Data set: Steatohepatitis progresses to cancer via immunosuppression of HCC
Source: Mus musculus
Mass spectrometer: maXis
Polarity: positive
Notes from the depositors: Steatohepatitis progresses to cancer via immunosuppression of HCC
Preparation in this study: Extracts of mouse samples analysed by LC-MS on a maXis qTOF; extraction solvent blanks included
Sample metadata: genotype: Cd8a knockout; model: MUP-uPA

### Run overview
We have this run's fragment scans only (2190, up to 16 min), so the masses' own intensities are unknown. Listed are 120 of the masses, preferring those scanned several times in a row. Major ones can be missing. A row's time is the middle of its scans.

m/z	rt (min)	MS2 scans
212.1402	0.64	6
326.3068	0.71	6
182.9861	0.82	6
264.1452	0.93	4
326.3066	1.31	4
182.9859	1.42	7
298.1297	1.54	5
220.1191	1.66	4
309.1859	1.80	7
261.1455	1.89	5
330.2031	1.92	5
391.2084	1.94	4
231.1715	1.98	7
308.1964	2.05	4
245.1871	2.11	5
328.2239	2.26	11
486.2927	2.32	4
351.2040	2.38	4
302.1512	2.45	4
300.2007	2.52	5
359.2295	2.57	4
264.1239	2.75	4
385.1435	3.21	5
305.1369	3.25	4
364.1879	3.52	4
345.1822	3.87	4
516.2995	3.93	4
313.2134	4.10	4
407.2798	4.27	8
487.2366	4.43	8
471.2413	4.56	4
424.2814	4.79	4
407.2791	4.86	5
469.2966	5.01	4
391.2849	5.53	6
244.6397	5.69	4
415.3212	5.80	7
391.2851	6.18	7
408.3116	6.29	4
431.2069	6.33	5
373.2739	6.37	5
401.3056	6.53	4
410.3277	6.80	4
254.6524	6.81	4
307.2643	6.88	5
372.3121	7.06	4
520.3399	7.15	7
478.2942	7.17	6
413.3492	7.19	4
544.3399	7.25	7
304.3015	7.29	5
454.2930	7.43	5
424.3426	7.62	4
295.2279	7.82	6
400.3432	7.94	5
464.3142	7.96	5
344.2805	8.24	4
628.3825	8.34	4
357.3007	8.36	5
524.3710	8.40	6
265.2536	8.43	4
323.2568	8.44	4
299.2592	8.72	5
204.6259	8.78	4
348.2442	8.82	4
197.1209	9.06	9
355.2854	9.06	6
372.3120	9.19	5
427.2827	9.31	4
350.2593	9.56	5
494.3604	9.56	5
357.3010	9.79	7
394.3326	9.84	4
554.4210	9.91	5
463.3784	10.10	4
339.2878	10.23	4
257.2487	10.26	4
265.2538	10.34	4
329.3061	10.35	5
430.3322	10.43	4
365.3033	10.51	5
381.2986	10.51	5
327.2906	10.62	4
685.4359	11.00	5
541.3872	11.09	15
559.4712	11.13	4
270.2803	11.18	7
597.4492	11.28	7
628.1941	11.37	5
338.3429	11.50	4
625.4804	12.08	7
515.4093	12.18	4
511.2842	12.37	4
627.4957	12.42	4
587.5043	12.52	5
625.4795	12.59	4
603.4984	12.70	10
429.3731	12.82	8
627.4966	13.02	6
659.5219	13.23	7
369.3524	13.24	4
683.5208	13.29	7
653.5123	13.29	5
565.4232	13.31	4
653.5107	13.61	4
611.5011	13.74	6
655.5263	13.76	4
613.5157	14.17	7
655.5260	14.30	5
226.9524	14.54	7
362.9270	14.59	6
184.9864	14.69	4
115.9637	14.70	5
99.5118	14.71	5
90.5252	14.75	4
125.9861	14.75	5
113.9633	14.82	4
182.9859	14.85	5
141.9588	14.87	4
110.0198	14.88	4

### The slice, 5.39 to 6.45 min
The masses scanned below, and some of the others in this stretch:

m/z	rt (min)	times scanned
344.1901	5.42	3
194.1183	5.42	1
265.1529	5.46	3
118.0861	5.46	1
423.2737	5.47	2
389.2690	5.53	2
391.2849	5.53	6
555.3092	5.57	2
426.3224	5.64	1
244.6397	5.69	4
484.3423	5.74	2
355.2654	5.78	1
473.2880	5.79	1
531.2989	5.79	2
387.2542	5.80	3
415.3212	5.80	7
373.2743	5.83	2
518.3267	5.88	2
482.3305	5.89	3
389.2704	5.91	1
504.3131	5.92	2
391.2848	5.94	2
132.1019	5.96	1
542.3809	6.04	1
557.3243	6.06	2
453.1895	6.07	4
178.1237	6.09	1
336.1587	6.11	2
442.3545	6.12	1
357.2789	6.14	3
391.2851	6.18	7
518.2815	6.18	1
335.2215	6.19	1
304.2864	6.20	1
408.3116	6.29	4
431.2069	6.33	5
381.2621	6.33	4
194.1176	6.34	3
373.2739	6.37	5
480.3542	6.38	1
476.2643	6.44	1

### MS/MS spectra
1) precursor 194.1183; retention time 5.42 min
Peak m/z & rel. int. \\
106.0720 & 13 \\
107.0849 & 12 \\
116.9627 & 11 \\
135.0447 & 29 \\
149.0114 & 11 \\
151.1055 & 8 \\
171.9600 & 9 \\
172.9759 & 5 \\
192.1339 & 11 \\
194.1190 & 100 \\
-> Ion formula C11H16NO2+; adduct and structure open.

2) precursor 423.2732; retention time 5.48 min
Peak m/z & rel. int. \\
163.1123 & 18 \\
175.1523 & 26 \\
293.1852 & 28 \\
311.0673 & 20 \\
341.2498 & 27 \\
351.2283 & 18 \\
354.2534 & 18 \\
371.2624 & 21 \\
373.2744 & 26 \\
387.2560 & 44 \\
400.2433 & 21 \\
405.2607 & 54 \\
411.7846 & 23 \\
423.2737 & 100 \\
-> Ion formula probably C24H39O6+. A better scan would help confirm this. Much of the strong signal is not assigned to this ion.

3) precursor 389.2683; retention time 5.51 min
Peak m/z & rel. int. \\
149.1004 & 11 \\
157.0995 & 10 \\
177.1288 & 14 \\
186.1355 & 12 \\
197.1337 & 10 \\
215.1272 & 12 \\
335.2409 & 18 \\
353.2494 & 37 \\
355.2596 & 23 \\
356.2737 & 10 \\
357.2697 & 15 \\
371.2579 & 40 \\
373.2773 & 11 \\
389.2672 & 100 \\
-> Ion formula C24H37O4+; adduct and structure open.

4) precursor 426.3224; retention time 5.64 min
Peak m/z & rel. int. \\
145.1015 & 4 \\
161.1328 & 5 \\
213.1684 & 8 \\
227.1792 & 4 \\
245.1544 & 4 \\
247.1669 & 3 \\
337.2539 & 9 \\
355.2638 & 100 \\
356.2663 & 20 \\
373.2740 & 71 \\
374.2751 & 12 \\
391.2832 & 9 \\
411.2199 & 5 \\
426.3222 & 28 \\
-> cholic acid, CC(CCC(=O)O)C1CCC2C3C(O)CC4CC(O)CCC4(C)C3CC(O)C12C or a close isomer (C24H40O5, [M+NH4]+). Class: Steroids and steroid derivatives.
Peaks: 426.3222 = C24H44NO5+ precursor | 391.2832 = C24H39O4+ (H2O + NH3 lost) | 373.2740 = C24H37O3+ (2 H2O + NH3 lost) | 355.2638 = C24H35O2+ | 337.2539 = C24H33O+ | 161.1328 = C12H17+
Ranked candidates for C24H40O5 [M+NH4]+: cholic acid, CC(CCC(=O)O)C1CCC2C3C(O)CC4CC(O)CCC4(C)C3CC(O)C12C: 0.44 | Muricholic acid, CC(CCC(=O)O)C1CCC2C3C(O)C(O)C4CC(O)CCC4(C)C3CCC12C: 0.10 | CC(CCC(=O)O)C1C(O)CC2C3C(O)CC4CCCCC4(C)C3CC(O)C21C: 0.07 | CC(CCC(=O)O)C1CC(O)C2C3CCC4CC(O)CCC4(C)C3C(O)CC12C: 0.05 | 1,3,12-Trihydroxycholan-24-oic acid, CC(CCC(=O)O)C1CCC2C3CCC4CC(O)CC(O)C4(C)C3CC(O)C12C: 0.04 | other: 0.30

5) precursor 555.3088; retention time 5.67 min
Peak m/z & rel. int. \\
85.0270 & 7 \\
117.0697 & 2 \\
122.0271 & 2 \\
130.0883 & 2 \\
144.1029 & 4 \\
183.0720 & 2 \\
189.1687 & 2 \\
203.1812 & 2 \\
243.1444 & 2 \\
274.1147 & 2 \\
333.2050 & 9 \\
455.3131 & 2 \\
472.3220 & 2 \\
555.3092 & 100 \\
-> Low-mass fragments fit 144.1029 C7H14NO2+, 117.0697 C9H9+.

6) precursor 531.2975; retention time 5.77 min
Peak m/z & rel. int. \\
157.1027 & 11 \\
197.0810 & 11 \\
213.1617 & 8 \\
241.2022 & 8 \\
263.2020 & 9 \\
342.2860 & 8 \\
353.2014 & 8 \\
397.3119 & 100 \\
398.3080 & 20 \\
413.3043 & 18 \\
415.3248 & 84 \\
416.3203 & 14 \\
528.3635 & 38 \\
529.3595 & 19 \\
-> Ion formula probably C27H47O8S+. Class: Steroids and steroid derivatives.
Peaks: 415.3248 = C24H47O3S+ | 397.3119 = C24H45O2S+ | 353.2014 = C16H33O6S+ | 263.2020 = C17H27O2+ | 197.0810 = C10H13O4+

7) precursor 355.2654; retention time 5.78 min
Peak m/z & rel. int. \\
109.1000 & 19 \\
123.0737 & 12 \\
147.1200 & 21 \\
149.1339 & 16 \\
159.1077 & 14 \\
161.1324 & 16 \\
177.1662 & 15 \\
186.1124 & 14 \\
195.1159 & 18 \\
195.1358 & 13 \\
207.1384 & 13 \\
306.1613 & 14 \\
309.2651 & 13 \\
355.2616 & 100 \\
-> Ion formula probably C24H35O2+. A better scan would help confirm this.

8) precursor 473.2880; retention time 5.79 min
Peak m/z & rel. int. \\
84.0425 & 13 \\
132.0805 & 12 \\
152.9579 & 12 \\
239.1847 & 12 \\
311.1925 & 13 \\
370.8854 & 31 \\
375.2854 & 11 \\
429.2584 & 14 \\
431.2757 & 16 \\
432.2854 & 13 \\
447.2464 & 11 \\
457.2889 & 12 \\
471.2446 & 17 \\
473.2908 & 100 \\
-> Ion formula C26H42NaO6+; adduct and structure open. This ion alone may not settle the call.

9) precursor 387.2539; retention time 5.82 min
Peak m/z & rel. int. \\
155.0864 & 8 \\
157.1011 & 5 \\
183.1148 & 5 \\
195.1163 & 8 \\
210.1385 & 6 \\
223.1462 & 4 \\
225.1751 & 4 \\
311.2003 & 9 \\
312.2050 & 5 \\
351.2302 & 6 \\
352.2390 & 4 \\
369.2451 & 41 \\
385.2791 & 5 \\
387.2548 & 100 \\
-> Ion formula C24H35O4+; adduct and structure open. Class: Steroids and steroid derivatives.
Peaks: 387.2548 = C24H35O4+ precursor | 369.2451 = C24H33O3+ (H2O lost) | 351.2302 = C24H31O2+ (2 H2O lost) | 311.2003 = C21H27O2+ (C3H8O2 lost) | 195.1163 = C15H15+ | 157.1011 = C12H13+ | 155.0864 = C12H11+

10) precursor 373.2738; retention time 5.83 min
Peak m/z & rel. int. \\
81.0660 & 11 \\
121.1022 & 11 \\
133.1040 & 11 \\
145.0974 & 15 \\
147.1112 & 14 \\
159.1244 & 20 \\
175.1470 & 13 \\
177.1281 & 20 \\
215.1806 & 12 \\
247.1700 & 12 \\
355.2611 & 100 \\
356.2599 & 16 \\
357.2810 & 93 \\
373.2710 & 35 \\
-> Ion formula C24H37O3+; adduct and structure open.

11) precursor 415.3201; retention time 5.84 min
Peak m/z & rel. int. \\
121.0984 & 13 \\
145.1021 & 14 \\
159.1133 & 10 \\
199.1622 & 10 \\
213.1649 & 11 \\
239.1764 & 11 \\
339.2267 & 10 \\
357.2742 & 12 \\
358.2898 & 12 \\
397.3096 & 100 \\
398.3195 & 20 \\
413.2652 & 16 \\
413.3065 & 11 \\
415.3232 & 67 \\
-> Ion formula C27H43O3+; adduct and structure open.
Peaks: 415.3232 = C27H43O3+ precursor | 398.3195 = C27H42O2+• | 397.3096 = C27H41O2+ (H2O lost) | 213.1649 = C16H21+ | 145.1021 = C11H13+

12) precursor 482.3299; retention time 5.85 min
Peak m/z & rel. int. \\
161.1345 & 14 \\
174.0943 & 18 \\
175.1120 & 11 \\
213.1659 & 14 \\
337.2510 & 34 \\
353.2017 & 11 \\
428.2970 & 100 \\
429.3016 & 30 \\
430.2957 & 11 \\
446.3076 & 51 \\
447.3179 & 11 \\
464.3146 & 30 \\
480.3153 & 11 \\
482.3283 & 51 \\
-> [M+H]+ of C27H47NO4S; a weak lead is CSCCNC(=O)CCC(C)C1CCC2C3C(O)CC4CC(O)CCC4(C)C3CC(O)C12C or something close to it. Class: Steroids and steroid derivatives.
Peaks: 482.3283 = C27H48NO4S+ precursor | 447.3179 = C27H45NO2S+• | 446.3076 = C27H44NO2S+ (2 H2O lost) | 428.2970 = C27H42NOS+ (3 H2O lost) | 353.2017 = C19H31NO3S+• | 337.2510 = C24H33O+ | 213.1659 = C13H25S+ | 175.1120 = C12H15O+ | 174.0943 = C8H16NOS+
Ranked candidates for C27H47NO4S [M+H]+: CSCCNC(=O)CCC(C)C1CCC2C3C(O)CC4CC(O)CCC4(C)C3CC(O)C12C: 0.41 | CSCCNC(=O)CCC(C)C1CCC2C3C(O)C(O)C4CC(O)CCC4(C)C3CCC12C: 0.12 | other: 0.47

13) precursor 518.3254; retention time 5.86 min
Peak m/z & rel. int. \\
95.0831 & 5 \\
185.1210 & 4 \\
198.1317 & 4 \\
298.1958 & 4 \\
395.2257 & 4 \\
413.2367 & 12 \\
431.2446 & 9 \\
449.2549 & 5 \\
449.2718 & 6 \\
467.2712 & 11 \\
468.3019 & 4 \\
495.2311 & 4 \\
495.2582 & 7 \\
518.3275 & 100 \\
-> Not annotated.

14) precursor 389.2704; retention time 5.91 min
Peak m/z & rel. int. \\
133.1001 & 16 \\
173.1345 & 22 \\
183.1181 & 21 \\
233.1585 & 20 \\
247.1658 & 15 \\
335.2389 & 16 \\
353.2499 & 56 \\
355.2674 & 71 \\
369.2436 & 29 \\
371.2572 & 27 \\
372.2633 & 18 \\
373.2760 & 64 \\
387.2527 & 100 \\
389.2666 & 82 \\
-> C24H37O4+; most likely C24H36O4 as [M+H]+. No structure assigned.

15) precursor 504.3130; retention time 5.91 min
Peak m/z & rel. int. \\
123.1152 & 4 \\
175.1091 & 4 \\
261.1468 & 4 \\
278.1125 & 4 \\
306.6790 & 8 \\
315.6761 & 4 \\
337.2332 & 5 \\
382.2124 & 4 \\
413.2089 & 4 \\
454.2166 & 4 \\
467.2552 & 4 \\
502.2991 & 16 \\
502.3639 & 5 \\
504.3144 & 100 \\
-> Appears at about the same time as scan 12, and together they fit one molecule, C27H47NO4S, as [M+H]+ there and [M+Na]+ here. So this ion is probably C27H47NNaO4S+.

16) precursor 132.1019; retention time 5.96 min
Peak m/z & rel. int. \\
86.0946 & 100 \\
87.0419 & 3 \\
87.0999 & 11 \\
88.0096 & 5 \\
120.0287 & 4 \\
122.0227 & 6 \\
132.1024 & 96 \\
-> Ion formula C6H14NO2+; adduct and structure open. A better scan would help confirm this.

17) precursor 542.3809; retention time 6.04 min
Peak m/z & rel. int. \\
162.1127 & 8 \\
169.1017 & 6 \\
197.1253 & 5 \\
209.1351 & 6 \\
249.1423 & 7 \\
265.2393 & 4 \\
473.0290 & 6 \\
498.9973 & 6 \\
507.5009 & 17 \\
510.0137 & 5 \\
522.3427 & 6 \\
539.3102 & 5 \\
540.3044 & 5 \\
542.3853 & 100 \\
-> Low-mass fragments fit 169.1017 C13H13+.

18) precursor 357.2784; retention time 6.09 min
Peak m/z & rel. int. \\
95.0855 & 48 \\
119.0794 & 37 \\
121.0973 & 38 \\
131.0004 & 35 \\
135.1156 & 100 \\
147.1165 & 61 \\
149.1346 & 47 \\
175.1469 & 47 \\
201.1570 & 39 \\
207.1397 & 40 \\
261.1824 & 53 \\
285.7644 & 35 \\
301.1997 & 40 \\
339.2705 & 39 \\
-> Low-mass fragments fit 147.1165 C11H15+, 95.0855 C7H11+.

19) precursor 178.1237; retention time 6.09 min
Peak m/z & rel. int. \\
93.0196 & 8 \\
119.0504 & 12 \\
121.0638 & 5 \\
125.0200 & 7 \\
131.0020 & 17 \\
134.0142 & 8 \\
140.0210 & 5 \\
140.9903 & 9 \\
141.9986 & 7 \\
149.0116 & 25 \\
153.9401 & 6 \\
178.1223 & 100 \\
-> Ion formula C11H16NO+; adduct and structure open. A better scan would help confirm this.

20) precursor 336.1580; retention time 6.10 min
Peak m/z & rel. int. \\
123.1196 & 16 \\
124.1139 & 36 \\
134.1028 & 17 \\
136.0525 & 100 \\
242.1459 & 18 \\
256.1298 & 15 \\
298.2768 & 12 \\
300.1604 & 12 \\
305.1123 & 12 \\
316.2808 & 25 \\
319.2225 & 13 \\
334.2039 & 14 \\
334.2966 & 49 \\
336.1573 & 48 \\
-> Ion formula probably C19H23NNaO3+.

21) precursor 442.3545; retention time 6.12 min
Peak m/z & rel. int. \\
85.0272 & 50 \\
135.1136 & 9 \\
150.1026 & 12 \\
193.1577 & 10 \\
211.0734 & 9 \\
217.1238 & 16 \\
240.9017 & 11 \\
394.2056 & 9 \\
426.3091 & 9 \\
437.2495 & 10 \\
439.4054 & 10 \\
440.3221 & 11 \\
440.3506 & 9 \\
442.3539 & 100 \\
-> Ion formula probably C25H48NO5+. A better scan would help confirm this.

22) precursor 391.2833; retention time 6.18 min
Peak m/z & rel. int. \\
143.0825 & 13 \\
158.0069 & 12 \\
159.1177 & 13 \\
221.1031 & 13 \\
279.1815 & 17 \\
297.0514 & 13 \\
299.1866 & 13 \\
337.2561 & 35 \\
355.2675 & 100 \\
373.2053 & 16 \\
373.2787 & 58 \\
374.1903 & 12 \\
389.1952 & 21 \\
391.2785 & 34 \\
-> Ion formula probably C24H39O4+. A better scan would help confirm this. Much of the strong signal is not assigned to this ion.

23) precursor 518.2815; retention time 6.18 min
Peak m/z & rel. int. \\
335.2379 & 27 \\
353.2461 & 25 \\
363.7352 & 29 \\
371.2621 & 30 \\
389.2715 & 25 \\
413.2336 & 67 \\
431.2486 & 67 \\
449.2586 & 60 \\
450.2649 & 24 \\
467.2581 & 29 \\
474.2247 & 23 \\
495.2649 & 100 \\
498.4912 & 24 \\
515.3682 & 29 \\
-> Ion formula probably C34H36N3O2+.

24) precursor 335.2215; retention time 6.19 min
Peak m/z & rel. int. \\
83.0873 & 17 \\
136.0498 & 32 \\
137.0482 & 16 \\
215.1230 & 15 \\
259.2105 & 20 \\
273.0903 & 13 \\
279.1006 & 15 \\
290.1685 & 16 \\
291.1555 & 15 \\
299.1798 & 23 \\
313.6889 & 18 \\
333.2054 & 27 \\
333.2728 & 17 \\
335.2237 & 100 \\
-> Ion formula probably C20H31O4+. Much of the strong signal is not assigned to this ion.

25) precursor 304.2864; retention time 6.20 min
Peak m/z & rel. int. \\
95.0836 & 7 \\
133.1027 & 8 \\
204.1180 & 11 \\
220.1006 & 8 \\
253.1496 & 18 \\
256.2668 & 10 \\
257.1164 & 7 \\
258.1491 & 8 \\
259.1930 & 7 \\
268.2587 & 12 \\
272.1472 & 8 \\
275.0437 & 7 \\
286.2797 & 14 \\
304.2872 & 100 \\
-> Ion formula probably C17H38NO3+. A better scan would help confirm this.

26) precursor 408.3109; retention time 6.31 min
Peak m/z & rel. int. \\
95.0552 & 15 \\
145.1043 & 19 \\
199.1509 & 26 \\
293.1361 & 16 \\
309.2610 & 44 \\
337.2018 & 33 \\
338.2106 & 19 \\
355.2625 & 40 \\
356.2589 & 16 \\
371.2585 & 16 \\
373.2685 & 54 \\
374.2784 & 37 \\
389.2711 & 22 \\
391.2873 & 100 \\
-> [M+NH4]+ of C24H38O4; a weak lead is 12-Ketolithocholic acid, CC(CCC(=O)O)C1CCC2C3CCC4CC(O)CCC4(C)C3CC(=O)C12C or something close to it. Much of the strong signal is not assigned to this ion.

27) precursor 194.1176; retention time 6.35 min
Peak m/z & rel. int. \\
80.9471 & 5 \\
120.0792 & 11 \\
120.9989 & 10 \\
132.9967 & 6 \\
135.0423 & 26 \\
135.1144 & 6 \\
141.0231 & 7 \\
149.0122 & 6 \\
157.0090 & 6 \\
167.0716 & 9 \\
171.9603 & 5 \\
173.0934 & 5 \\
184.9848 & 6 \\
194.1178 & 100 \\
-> Ion formula probably C11H16NO2+.

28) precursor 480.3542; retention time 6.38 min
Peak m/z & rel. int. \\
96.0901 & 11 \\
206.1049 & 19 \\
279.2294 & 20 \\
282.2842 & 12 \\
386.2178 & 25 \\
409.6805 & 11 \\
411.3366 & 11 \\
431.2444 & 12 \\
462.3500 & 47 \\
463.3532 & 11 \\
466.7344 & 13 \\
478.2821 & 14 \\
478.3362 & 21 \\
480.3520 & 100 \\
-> Ion formula probably C24H50NO8+. A better scan would help confirm this.

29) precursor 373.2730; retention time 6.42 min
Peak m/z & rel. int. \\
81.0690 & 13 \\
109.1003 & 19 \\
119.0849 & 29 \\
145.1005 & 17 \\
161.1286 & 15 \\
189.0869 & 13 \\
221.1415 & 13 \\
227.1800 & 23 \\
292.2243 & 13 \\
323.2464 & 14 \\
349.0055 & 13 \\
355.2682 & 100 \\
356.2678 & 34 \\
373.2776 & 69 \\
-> Low-mass fragments fit 119.0849 C9H11+.

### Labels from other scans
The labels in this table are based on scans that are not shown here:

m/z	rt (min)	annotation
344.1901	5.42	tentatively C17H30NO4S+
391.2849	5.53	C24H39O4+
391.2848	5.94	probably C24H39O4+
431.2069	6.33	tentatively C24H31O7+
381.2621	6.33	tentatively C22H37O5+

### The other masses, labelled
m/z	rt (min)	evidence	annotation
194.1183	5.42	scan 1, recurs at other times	probably C11H16NO2+ (perhaps background, or a peak's tail)
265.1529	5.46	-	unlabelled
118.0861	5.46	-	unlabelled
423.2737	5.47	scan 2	tentatively C24H39O6+ (the spectrum may be mixed)
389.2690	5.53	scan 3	probably C24H37O4+
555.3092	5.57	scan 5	unlabelled
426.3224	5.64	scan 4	cholic acid or an isomer, C24H40O5 [M+NH4]+
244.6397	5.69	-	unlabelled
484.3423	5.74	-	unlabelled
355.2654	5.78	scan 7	tentatively C24H35O2+
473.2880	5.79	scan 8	probably C26H42NaO6+
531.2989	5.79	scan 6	tentatively C27H47O8S+
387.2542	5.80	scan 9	C24H35O4+
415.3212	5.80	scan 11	C27H43O3+
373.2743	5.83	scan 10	probably C24H37O3+
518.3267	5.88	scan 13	unlabelled
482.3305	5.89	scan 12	tentatively CSCCNC(=O)CCC(C)C1CCC2C3C(O)CC4CC(O)CCC4(C)C3CC(O)C12C or an isomer, C27H47NO4S [M+H]+
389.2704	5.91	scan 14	probably C24H36O4 [M+H]+
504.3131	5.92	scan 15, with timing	probably [M+Na]+ of the molecule that gives 482.3305 (C27H47NO4S)
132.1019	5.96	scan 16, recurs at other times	probably C6H14NO2+ (perhaps background, or a peak's tail)
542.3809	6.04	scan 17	unlabelled
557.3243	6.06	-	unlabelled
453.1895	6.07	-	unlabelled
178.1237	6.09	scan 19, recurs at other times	probably C11H16NO+ (perhaps background, or a peak's tail)
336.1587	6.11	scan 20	tentatively C19H23NNaO3+
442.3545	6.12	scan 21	tentatively C25H48NO5+
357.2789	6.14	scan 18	unlabelled
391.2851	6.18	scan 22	tentatively C24H39O4+ (the spectrum may be mixed)
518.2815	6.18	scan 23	tentatively C34H36N3O2+
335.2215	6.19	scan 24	tentatively C20H31O4+ (the spectrum may be mixed)
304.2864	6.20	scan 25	tentatively C17H38NO3+
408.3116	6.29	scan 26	tentatively 12-Ketolithocholic acid or an isomer, C24H38O4 [M+NH4]+ (the spectrum may be mixed)
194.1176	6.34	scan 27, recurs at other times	tentatively C11H16NO2+ (perhaps background, or a peak's tail)
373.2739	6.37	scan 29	unlabelled
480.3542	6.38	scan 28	tentatively C24H50NO8+
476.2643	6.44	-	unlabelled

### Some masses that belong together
- At 5.89 min, 2 masses probably come from one molecule, tentatively CSCCNC(=O)CCC(C)C1CCC2C3C(O)CC4CC(O)CCC4(C)C3CC(O)C12C or an isomer (C27H47NO4S): 482.3305 [M+H]+ and 504.3131 [M+Na]+.